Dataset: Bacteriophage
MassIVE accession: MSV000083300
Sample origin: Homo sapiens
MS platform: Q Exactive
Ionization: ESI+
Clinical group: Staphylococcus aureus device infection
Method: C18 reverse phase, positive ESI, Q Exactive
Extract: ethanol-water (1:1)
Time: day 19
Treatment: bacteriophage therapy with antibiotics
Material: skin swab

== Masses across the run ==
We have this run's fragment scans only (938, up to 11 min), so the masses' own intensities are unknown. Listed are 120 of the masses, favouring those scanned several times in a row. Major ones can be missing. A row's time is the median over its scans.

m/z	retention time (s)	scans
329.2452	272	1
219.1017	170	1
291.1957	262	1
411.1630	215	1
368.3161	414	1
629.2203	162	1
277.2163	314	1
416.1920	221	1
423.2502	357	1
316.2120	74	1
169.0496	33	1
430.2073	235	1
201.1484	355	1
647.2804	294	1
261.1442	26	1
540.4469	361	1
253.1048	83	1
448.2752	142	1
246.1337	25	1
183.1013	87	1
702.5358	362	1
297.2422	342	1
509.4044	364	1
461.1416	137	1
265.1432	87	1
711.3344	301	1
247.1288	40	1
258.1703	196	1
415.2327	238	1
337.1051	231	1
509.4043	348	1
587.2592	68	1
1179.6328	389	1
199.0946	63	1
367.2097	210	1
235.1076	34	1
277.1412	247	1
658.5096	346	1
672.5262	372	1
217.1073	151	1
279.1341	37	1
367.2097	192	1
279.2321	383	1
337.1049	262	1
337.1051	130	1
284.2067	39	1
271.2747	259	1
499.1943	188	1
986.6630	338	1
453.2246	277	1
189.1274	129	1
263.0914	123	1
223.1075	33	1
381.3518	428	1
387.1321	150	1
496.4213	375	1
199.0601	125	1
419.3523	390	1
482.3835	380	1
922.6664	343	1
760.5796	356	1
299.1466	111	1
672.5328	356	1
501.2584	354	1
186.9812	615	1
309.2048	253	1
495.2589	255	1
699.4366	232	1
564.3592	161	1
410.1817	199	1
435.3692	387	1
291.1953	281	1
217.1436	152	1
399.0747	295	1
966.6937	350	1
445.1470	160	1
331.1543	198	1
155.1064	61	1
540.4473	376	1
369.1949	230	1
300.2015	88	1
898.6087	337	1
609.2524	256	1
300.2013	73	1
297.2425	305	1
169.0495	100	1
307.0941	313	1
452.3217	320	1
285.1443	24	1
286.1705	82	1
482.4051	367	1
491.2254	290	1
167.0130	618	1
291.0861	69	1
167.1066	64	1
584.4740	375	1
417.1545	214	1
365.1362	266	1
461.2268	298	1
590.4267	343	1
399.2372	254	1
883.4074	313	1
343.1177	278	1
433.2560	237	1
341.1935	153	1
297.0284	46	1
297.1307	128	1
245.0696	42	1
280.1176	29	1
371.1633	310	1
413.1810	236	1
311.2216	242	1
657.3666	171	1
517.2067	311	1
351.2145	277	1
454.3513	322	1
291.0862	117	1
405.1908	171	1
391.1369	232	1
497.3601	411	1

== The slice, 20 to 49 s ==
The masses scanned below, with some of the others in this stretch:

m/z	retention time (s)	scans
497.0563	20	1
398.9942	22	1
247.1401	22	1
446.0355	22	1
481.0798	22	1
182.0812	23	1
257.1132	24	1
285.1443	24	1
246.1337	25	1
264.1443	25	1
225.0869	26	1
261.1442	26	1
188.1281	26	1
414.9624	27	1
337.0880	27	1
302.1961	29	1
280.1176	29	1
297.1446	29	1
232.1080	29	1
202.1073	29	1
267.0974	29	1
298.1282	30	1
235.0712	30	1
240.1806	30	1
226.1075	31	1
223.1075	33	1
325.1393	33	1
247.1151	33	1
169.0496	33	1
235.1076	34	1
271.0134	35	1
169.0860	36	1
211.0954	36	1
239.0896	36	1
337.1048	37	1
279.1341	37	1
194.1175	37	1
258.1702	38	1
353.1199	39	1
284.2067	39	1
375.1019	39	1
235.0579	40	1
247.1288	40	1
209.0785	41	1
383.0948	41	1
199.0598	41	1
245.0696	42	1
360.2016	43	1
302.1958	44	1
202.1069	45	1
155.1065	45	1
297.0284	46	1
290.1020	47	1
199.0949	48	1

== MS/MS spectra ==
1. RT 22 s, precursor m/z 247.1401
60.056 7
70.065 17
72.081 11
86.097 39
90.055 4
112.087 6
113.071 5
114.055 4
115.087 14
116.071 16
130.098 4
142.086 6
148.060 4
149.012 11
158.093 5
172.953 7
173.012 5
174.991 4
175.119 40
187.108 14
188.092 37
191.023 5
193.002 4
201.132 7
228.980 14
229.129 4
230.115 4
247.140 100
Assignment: Ion C9H19N4O4+, likely [M+H]+ of C9H18N4O4; structure open. (p = 0.81). Likely class: Carboxylic acids and derivatives.
Fragment ions:
m/z 247.140 C9H19N4O4+ precursor
m/z 229.129 C9H17N4O3+ (H2O lost)
m/z 188.092 C8H14NO4+ (CH5N3 lost)
m/z 187.108 C8H15N2O3+ (CH4N2O lost)
m/z 175.119 C6H15N4O2+ (C3H4O2 lost)
m/z 158.093 C6H12N3O2+ (C3H7NO2 lost)
m/z 148.060 C5H10NO4+ (C4H9N3 lost)
m/z 142.086 C7H12NO2+ (C2H7N3O2 lost)
m/z 130.098 C5H12N3O+ (C4H7NO3 lost)
m/z 116.071 C5H10NO2+ (C4H9N3O2 lost)
m/z 115.087 C5H11N2O+ (C4H8N2O3 lost)
m/z 114.055 C5H8NO2+ (C4H11N3O2 lost)
m/z 113.071 C5H9N2O+ (C4H10N2O3 lost)
m/z 112.087 C5H10N3+ (C4H9NO4 lost)
m/z 90.055 C3H8NO2+ (C6H11N3O2 lost)
m/z 86.097 C5H12N+ (C4H7N3O4 lost)
m/z 72.081 C4H10N+ (C5H9N3O4 lost)
m/z 70.065 C4H8N+ (C5H11N3O4 lost)
Structure candidates for C9H18N4O4 [M+H]+, most likely first:
CC(O)C(=O)NC(CCCNC(=N)N)C(=O)O (in silico) 17%
Octopine, CC(NC(CCCNC(=N)N)C(=O)O)C(=O)O 3%
something else 80%

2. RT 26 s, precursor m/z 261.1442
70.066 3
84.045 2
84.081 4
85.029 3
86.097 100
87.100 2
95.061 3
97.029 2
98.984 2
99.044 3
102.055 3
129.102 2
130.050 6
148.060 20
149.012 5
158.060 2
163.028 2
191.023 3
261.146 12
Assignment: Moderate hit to Leu-Glu, CC(C)CC(N)C(=O)NC(CCC(=O)O)C(=O)O; C11H20N2O5 as [M+H]+. The formula is firmer than the structure.
Fragment ions:
m/z 261.146 C11H21N2O5+ precursor
m/z 148.060 C5H10NO4+ (C6H11NO lost)
m/z 130.050 C5H8NO3+ (C6H13NO2 lost)
m/z 129.102 C6H13N2O+ (C5H8O4 lost)
m/z 102.055 C4H8NO2+ (C7H13NO3 lost)
m/z 86.097 C5H12N+ (C6H9NO5 lost)
m/z 85.029 C4H5O2+ (C7H16N2O3 lost)
m/z 84.081 C5H10N+ (C6H11NO5 lost)
m/z 84.045 C4H6NO+ (C7H15NO4 lost)
m/z 70.066 C4H8N+ (C7H13NO5 lost)

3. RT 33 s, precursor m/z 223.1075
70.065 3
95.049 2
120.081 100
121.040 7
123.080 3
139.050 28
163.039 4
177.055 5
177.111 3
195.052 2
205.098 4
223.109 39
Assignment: Ion C11H15N2O3+, likely [M+H]+ of C11H14N2O3; structure open. (p = 0.97).
Fragment ions:
m/z 223.109 C11H15N2O3+ precursor
m/z 177.055 C10H9O3+ (CH6N2 lost)
m/z 139.050 C6H7N2O2+ (C5H8O lost)
m/z 121.040 C6H5N2O+ (C5H10O2 lost)
m/z 120.081 C8H10N+ (C3H5NO3 lost)
Structure candidates for C11H14N2O3 [M+H]+, most likely first:
Glycyl-phenylalanine, NCC(=O)NC(Cc1ccccc1)C(=O)O 25%
2-(pentanoylamino)pyridine-3-carboxylic acid, CCCCC(=O)Nc1ncccc1C(=O)O 3%
something else 72%

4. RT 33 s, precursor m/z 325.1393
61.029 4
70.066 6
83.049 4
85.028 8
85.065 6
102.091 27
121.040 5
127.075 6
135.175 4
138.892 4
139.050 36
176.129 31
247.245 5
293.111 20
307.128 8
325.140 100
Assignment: Ion formula probably C15H21N2O6+. (p = 0.87).
Fragment ions:
m/z 325.140 C15H21N2O6+ precursor
m/z 307.128 C15H19N2O5+ (H2O lost)
m/z 139.050 C6H7N2O2+ (C9H14O4 lost)
m/z 127.075 C7H11O2+ (C8H10N2O4 lost)
m/z 121.040 C6H5N2O+
m/z 102.091 C5H12NO+
m/z 85.065 C5H9O+
m/z 85.028 C4H5O2+
m/z 83.049 C5H7O+
m/z 70.066 C4H8N+
m/z 61.029 C2H5O2+
Structure candidates for C15H20N2O6 [M+H]+, most likely first:
COC(=O)CC1CCC(NC(=O)c2ncccc2O)C(CO)O1 (in silico) 12%
something else 88%

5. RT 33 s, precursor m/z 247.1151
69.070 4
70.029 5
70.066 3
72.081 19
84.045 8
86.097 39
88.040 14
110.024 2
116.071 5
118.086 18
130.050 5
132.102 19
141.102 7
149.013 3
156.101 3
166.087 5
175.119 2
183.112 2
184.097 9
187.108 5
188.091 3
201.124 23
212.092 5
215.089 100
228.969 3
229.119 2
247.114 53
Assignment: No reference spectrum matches. No formula scored well. Mass differences fit CH4O to 215.089. Fragments with one fitting formula: 166.087 C9H12NO2+, 141.102 C7H13N2O+, 118.086 C5H12NO2+, 88.040 C3H6NO2+, 86.097 C5H12N+, 84.045 C4H6NO+, 72.081 C4H10N+. Often a marker: 86.097 (leucine or isoleucine immonium); isomers are possible.

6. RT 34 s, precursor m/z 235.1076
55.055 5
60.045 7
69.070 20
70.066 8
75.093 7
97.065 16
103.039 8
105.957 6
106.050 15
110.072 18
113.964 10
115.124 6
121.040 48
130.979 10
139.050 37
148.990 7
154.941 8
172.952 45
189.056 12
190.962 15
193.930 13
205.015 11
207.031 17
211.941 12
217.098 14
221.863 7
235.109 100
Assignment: Ion C12H15N2O3+, likely [M+H]+ of C12H14N2O3; structure open.

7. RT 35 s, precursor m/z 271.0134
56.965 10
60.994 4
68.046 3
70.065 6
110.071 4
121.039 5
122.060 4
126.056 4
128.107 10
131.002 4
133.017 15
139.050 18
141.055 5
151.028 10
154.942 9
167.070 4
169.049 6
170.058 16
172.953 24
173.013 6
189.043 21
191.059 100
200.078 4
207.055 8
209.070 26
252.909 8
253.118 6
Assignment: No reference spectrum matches. No formula scored well. Fragments with one fitting formula: 139.050 C6H7N2O2+, 70.065 C4H8N+.

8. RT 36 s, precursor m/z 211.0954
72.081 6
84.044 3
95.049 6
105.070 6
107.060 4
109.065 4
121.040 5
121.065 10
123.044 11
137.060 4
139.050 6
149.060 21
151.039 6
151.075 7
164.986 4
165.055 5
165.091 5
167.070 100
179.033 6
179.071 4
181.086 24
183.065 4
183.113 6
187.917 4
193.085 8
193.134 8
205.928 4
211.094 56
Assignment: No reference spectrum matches. No formula scored well. Mass differences fit CH2O to 181.086. Fragments with one fitting formula: 139.050 C6H7N2O2+, 123.044 C7H7O2+, 121.065 C8H9O+, 105.070 C8H9+, 95.049 C6H7O+, 72.081 C4H10N+.

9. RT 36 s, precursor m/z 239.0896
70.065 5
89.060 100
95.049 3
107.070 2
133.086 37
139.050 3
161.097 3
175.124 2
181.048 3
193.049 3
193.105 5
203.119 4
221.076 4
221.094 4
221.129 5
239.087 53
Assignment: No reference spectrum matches. Ranked ion formulas (unconfirmed): C6H16N4O4P+ 0.30. Fragments with one fitting formula: 133.086 C6H13O3+, 89.060 C4H9O2+. Often a marker: 133.086 (polyethylene glycol unit), 89.060 (polyethylene glycol unit); isomers are possible.

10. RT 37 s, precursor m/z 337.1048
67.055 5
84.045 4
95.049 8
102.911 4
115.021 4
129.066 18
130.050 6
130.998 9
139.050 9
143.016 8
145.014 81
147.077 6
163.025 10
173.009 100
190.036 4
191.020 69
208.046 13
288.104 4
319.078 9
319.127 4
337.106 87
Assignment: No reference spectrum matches. No formula scored well. Fragments with one fitting formula: 147.077 C5H11N2O3+, 139.050 C6H7N2O2+, 130.050 C5H8NO3+, 129.066 C5H9N2O2+, 95.049 C6H7O+, 67.055 C5H7+.

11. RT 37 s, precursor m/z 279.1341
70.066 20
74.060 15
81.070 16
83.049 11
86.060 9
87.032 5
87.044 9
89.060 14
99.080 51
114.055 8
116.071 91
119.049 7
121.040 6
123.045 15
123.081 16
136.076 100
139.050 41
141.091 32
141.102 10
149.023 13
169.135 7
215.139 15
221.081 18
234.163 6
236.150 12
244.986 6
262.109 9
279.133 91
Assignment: [M+H]+ of C14H18N2O4; a weak lead is tyrosyl-proline, NC(Cc1ccc(O)cc1)C(=O)N1CCCC1C(=O)O or something close to it. (p = 0.65).
Fragment ions:
m/z 279.133 C14H19N2O4+ precursor
m/z 221.081 C12H13O4+ (C2H6N2 lost)
m/z 149.023 C8H5O3+ (C6H14N2O lost)
m/z 141.102 C7H13N2O+ (C7H6O3 lost)
m/z 141.091 C8H13O2+ (C6H6N2O2 lost)
m/z 139.050 C6H7N2O2+ (C8H12O2 lost)
m/z 136.076 C8H10NO+ (C6H9NO3 lost)
m/z 123.081 C8H11O+ (C6H8N2O3 lost)
m/z 123.045 C7H7O2+ (C7H12N2O2 lost)
m/z 121.040 C6H5N2O+ (C8H14O3 lost)
m/z 119.049 C8H7O+ (C6H12N2O3 lost)
m/z 116.071 C5H10NO2+ (C9H9NO2 lost)
m/z 114.055 C5H8NO2+ (C9H11NO2 lost)
m/z 99.080 C6H11O+ (C8H8N2O3 lost)
m/z 87.044 C4H7O2+ (C10H12N2O2 lost)
m/z 86.060 C4H8NO+ (C10H11NO3 lost)
m/z 83.049 C5H7O+ (C9H12N2O3 lost)
m/z 81.070 C6H9+ (C8H10N2O4 lost)
m/z 74.060 C3H8NO+
m/z 70.066 C4H8N+
Structure candidates for C14H18N2O4 [M+H]+, most likely first:
tyrosyl-proline, NC(Cc1ccc(O)cc1)C(=O)N1CCCC1C(=O)O 32%
something else 68%

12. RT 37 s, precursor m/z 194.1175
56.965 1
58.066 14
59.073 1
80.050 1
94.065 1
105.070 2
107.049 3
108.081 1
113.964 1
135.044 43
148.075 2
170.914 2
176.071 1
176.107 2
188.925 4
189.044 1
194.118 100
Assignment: [M]+ of C11H16NO2; a weak lead is (4-carboxyphenyl)methyl-trimethylazanium, C[N+](C)(C)Cc1ccc(C(=O)O)cc1 or something close to it. (p = 0.52).
Fragment ions:
m/z 194.118 C11H16NO2+ precursor
m/z 148.075 C9H10NO+ (C2H6O lost)
m/z 135.044 C8H7O2+ (C3H9N lost)
m/z 107.049 C7H7O+ (C4H9NO lost)
m/z 105.070 C8H9+ (C3H7NO2 lost)
m/z 58.066 C3H8N+ (C8H8O2 lost)
Structure candidates for C11H16NO2 [M]+, most likely first:
(4-carboxyphenyl)methyl-trimethylazanium, C[N+](C)(C)Cc1ccc(C(=O)O)cc1 50%
(3-carboxyphenyl)methyl-trimethylazanium, C[N+](C)(C)Cc1cccc(C(=O)O)c1 6%
something else 44%

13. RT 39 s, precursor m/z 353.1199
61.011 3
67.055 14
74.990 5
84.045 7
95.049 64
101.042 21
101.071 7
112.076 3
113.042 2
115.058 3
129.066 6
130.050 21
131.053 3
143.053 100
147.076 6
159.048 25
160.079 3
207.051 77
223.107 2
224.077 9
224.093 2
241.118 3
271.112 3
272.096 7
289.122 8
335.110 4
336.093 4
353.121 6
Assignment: Ion C13H25N2O5S2+, likely [M+H]+ of C13H24N2O5S2; structure open. (p = 0.73).
Fragment ions:
m/z 353.121 C13H25N2O5S2+ precursor
m/z 336.093 C13H22NO5S2+ (NH3 lost)
m/z 335.110 C13H23N2O4S2+ (H2O lost)
m/z 289.122 C12H21N2O4S+ (CH4OS lost)
m/z 272.096 C12H18NO4S+
m/z 224.077 C8H18NO2S2+ (C5H7NO3 lost)
m/z 207.051 C8H15O2S2+ (C5H10N2O3 lost)
m/z 159.048 C7H11O2S+ (C6H14N2O3S lost)
m/z 147.076 C5H11N2O3+
m/z 143.053 C7H11OS+
m/z 130.050 C5H8NO3+
m/z 129.066 C5H9N2O2+
m/z 101.071 C4H9N2O+
m/z 101.042 C5H9S+
m/z 95.049 C6H7O+
m/z 84.045 C4H6NO+
m/z 74.990 C2H3OS+
m/z 67.055 C5H7+

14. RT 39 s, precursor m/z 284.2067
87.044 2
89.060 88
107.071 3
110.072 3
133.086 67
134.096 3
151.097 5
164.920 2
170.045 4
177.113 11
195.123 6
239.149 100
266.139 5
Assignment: [M+NH4]+ of C12H26O6; best candidate, uncertain: 3,6,9,12,15-Pentaoxaheptadecan-1-ol, CCOCCOCCOCCOCCOCCO. (p = 0.54). Likely class: Organooxygen compounds.
Fragment ions:
m/z 239.149 C10H23O6+ (C2H7N lost)
m/z 195.123 C8H19O5+ (C4H11NO lost)
m/z 151.097 C6H15O4+ (C6H15NO2 lost)
m/z 133.086 C6H13O3+
m/z 89.060 C4H9O2+
Structure candidates for C12H26O6 [M+NH4]+, most likely first:
3,6,9,12,15-Pentaoxaheptadecan-1-ol, CCOCCOCCOCCOCCOCCO 54%
something else 46%

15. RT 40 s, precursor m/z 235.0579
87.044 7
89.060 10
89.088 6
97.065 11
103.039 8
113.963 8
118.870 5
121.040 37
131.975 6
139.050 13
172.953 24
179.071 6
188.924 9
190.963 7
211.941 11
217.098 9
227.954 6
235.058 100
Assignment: Composition C10H12NaO5+; not identified further. Another ion of the same compound would help confirm this.

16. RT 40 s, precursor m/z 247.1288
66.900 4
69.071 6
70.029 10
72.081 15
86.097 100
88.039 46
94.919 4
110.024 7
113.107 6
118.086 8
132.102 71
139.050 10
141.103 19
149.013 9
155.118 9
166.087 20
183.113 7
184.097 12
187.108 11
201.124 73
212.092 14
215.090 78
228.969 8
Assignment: Ion C10H19N2O5+, likely [M+H]+ of C10H18N2O5; structure open. (p = 0.96).
Fragment ions:
m/z 212.092 C10H14NO4+ (H2O + NH3 lost)
m/z 201.124 C9H17N2O3+ (CH2O2 lost)
m/z 187.108 C8H15N2O3+ (C2H4O2 lost)
m/z 184.097 C9H14NO3+ (CH5NO2 lost)
m/z 183.113 C9H15N2O2+ (CH2O2 + H2O lost)
m/z 166.087 C9H12NO2+
m/z 155.118 C8H15N2O+ (C2H4O4 lost)
m/z 141.103 C7H13N2O+ (C3H6O4 lost)
m/z 132.102 C6H14NO2+ (C4H5NO3 lost)
m/z 118.086 C5H12NO2+ (C5H7NO3 lost)
m/z 113.107 C6H13N2+ (C4H6O5 lost)
m/z 110.024 C5H4NO2+
m/z 88.039 C3H6NO2+ (C7H13NO3 lost)
m/z 86.097 C5H12N+ (C5H7NO5 lost)
m/z 72.081 C4H10N+ (C6H9NO5 lost)
m/z 70.029 C3H4NO+ (C7H15NO4 lost)
m/z 69.071 C5H9+ (C5H10N2O5 lost)

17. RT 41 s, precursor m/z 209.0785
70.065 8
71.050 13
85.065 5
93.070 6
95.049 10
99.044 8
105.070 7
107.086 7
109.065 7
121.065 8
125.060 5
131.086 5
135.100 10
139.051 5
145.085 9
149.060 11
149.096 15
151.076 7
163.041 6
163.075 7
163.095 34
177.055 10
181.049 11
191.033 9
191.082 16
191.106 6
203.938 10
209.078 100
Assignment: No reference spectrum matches. No formula scored well. Fragments with one fitting formula: 125.060 C7H9O2+, 109.065 C7H9O+, 107.086 C8H11+, 99.044 C5H7O2+, 95.049 C6H7O+, 93.070 C7H9+, 85.065 C5H9O+, 71.050 C4H7O+, 70.065 C4H8N+. Often a marker: 70.065 (proline immonium); isomers are possible.

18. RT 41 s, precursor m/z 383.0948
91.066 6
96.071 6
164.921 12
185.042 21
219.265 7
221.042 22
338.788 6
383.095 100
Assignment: Ion formula probably C15H20NaO10+. (p = 0.87).
Fragment ions:
m/z 383.095 C15H20NaO10+ precursor
m/z 221.042 C9H10NaO5+ (C6H10O5 lost)
m/z 185.042 C6H10NaO5+ (C9H10O5 lost)
Structure candidates for C15H20O10 [M+Na]+, most likely first:
Glucosyringic acid, COc1cc(C(=O)O)cc(OC)c1OC1OC(CO)C(O)C(O)C1O 12%
Benzoic acid + 1O, 2MeO, O-Hex, COc1cc(C(=O)OC2OC(CO)C(O)C(O)C2O)cc(OC)c1O 6%
COc1cc(C(=O)OC2C(O)C(O)C(O)C(O)C2O)cc(OC)c1O 5%
COc1cc(C(=O)OC2OC(CO)C(O)C(O)C2O)cc(O)c1OC 3%
something else 74%

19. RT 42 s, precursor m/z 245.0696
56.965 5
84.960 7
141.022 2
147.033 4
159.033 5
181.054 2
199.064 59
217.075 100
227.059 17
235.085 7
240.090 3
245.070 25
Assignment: Reads as metal adduct ion. (p = 0.85)

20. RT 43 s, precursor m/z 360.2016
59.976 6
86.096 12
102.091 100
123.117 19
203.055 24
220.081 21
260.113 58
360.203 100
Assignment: Level 4: C17H30NO7+.
Fragment ions:
m/z 360.203 C17H30NO7+ precursor
m/z 260.113 C11H18NO6+ (C6H12O lost)
m/z 220.081 C8H14NO6+ (C9H16O lost)
m/z 203.055 C8H11O6+ (C9H19NO lost)
m/z 123.117 C9H15+

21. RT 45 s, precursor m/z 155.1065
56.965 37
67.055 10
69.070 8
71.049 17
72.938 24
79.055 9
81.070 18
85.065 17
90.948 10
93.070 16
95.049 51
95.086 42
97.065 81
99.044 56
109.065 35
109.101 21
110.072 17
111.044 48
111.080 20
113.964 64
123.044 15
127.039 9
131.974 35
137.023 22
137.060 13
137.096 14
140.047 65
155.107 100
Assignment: Ion C9H15O2+, likely [M+H]+ of C9H14O2; structure open. (p = 0.83).
Fragment ions:
m/z 155.107 C9H15O2+ precursor
m/z 137.096 C9H13O+ (H2O lost)
m/z 111.080 C7H11O+ (C2H4O lost)
m/z 111.044 C6H7O2+ (C3H8 lost)
m/z 109.101 C8H13+ (CH2O2 lost)
m/z 109.065 C7H9O+ (C2H6O lost)
m/z 99.044 C5H7O2+ (C4H8 lost)
m/z 97.065 C6H9O+ (C3H6O lost)
m/z 95.086 C7H11+ (C2H4O2 lost)
m/z 95.049 C6H7O+ (C3H8O lost)
m/z 93.070 C7H9+ (C2H6O2 lost)
m/z 85.065 C5H9O+ (C4H6O lost)
m/z 81.070 C6H9+ (C3H6O2 lost)
m/z 79.055 C6H7+ (C3H8O2 lost)
m/z 71.049 C4H7O+ (C5H8O lost)
m/z 69.070 C5H9+ (C4H6O2 lost)
m/z 67.055 C5H7+ (C4H8O2 lost)

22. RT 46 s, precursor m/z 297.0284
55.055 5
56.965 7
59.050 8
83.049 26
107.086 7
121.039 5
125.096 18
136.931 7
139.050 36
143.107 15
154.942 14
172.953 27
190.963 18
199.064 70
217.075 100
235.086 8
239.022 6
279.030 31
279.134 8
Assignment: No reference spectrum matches. No formula scored well. Fragments with one fitting formula: 139.050 C6H7N2O2+, 83.049 C5H7O+, 59.050 C3H7O+.

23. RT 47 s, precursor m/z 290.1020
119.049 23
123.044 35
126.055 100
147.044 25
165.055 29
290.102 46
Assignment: Ion C15H16NO5+, likely [M+H]+ of C15H15NO5; structure open. (p = 0.88).
Fragment ions:
m/z 290.102 C15H16NO5+ precursor
m/z 165.055 C9H9O3+ (C6H7NO2 lost)
m/z 147.044 C9H7O2+ (C6H9NO3 lost)
m/z 126.055 C6H8NO2+ (C9H8O3 lost)
m/z 123.044 C7H7O2+ (C8H9NO3 lost)
m/z 119.049 C8H7O+ (C7H9NO4 lost)

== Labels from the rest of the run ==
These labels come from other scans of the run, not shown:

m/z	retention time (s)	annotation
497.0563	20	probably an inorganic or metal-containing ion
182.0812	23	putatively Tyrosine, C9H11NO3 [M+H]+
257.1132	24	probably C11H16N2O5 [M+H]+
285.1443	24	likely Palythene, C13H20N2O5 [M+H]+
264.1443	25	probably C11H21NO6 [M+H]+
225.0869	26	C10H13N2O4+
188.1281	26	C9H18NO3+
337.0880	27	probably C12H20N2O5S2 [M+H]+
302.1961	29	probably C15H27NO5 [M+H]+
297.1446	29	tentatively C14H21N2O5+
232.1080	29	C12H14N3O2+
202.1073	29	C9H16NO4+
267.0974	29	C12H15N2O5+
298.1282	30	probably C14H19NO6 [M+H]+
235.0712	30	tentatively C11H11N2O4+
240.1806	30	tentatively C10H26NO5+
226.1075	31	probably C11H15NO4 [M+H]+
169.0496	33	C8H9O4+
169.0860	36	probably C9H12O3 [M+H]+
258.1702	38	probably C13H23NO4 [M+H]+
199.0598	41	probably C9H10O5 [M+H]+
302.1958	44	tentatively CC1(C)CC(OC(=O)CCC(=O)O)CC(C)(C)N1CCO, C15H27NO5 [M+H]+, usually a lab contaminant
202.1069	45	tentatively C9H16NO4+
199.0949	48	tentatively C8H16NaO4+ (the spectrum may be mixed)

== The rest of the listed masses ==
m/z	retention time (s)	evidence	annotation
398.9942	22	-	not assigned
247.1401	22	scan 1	probably C9H18N4O4 [M+H]+
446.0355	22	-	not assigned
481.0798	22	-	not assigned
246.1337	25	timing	probably [M+H-H2O]+ of the molecule that gives 264.1443 (C11H21NO6)
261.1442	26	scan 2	tentatively Leu-Glu or an isomer, C11H20N2O5 [M+H]+
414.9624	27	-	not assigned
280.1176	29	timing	probably [M+H-H2O]+ of the molecule that gives 298.1282 (C14H19NO6)
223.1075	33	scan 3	probably C11H14N2O3 [M+H]+
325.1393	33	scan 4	tentatively C15H21N2O6+
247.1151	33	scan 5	not assigned
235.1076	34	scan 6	probably C12H14N2O3 [M+H]+
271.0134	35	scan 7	not assigned
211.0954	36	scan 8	not assigned
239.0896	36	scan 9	not assigned
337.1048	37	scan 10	not assigned
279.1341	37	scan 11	tentatively tyrosyl-proline or an isomer, C14H18N2O4 [M+H]+
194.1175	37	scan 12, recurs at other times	tentatively (4-carboxyphenyl)methyl-trimethylazanium or an isomer, C11H16NO2 [M]+, usually a lab contaminant (perhaps background, or a peak's tail)
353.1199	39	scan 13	probably C13H24N2O5S2 [M+H]+
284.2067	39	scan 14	tentatively 3,6,9,12,15-Pentaoxaheptadecan-1-ol, C12H26O6 [M+NH4]+, usually a lab contaminant
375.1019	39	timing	probably [M+Na]+ of the molecule that gives 353.1199 (C13H24N2O5S2)
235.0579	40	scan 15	probably C10H12NaO5+
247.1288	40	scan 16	probably C10H18N2O5 [M+H]+
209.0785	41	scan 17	not assigned
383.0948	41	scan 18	tentatively C15H20NaO10+
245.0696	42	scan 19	probably a metal adduct ion
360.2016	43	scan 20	C17H30NO7+
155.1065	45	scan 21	probably C9H14O2 [M+H]+
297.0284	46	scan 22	not assigned
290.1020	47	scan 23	probably C15H15NO5 [M+H]+

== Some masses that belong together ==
- At 25 s, 2 masses probably come from one molecule, C11H21NO6: 264.1443 [M+H]+ and 246.1337 [M+H-H2O]+.
- At 30 s, 2 masses probably come from one molecule, C14H19NO6: 298.1282 [M+H]+ and 280.1176 [M+H-H2O]+.
- At 39 s, 2 masses probably come from one molecule, C13H24N2O5S2: 353.1199 [M+H]+ and 375.1019 [M+Na]+.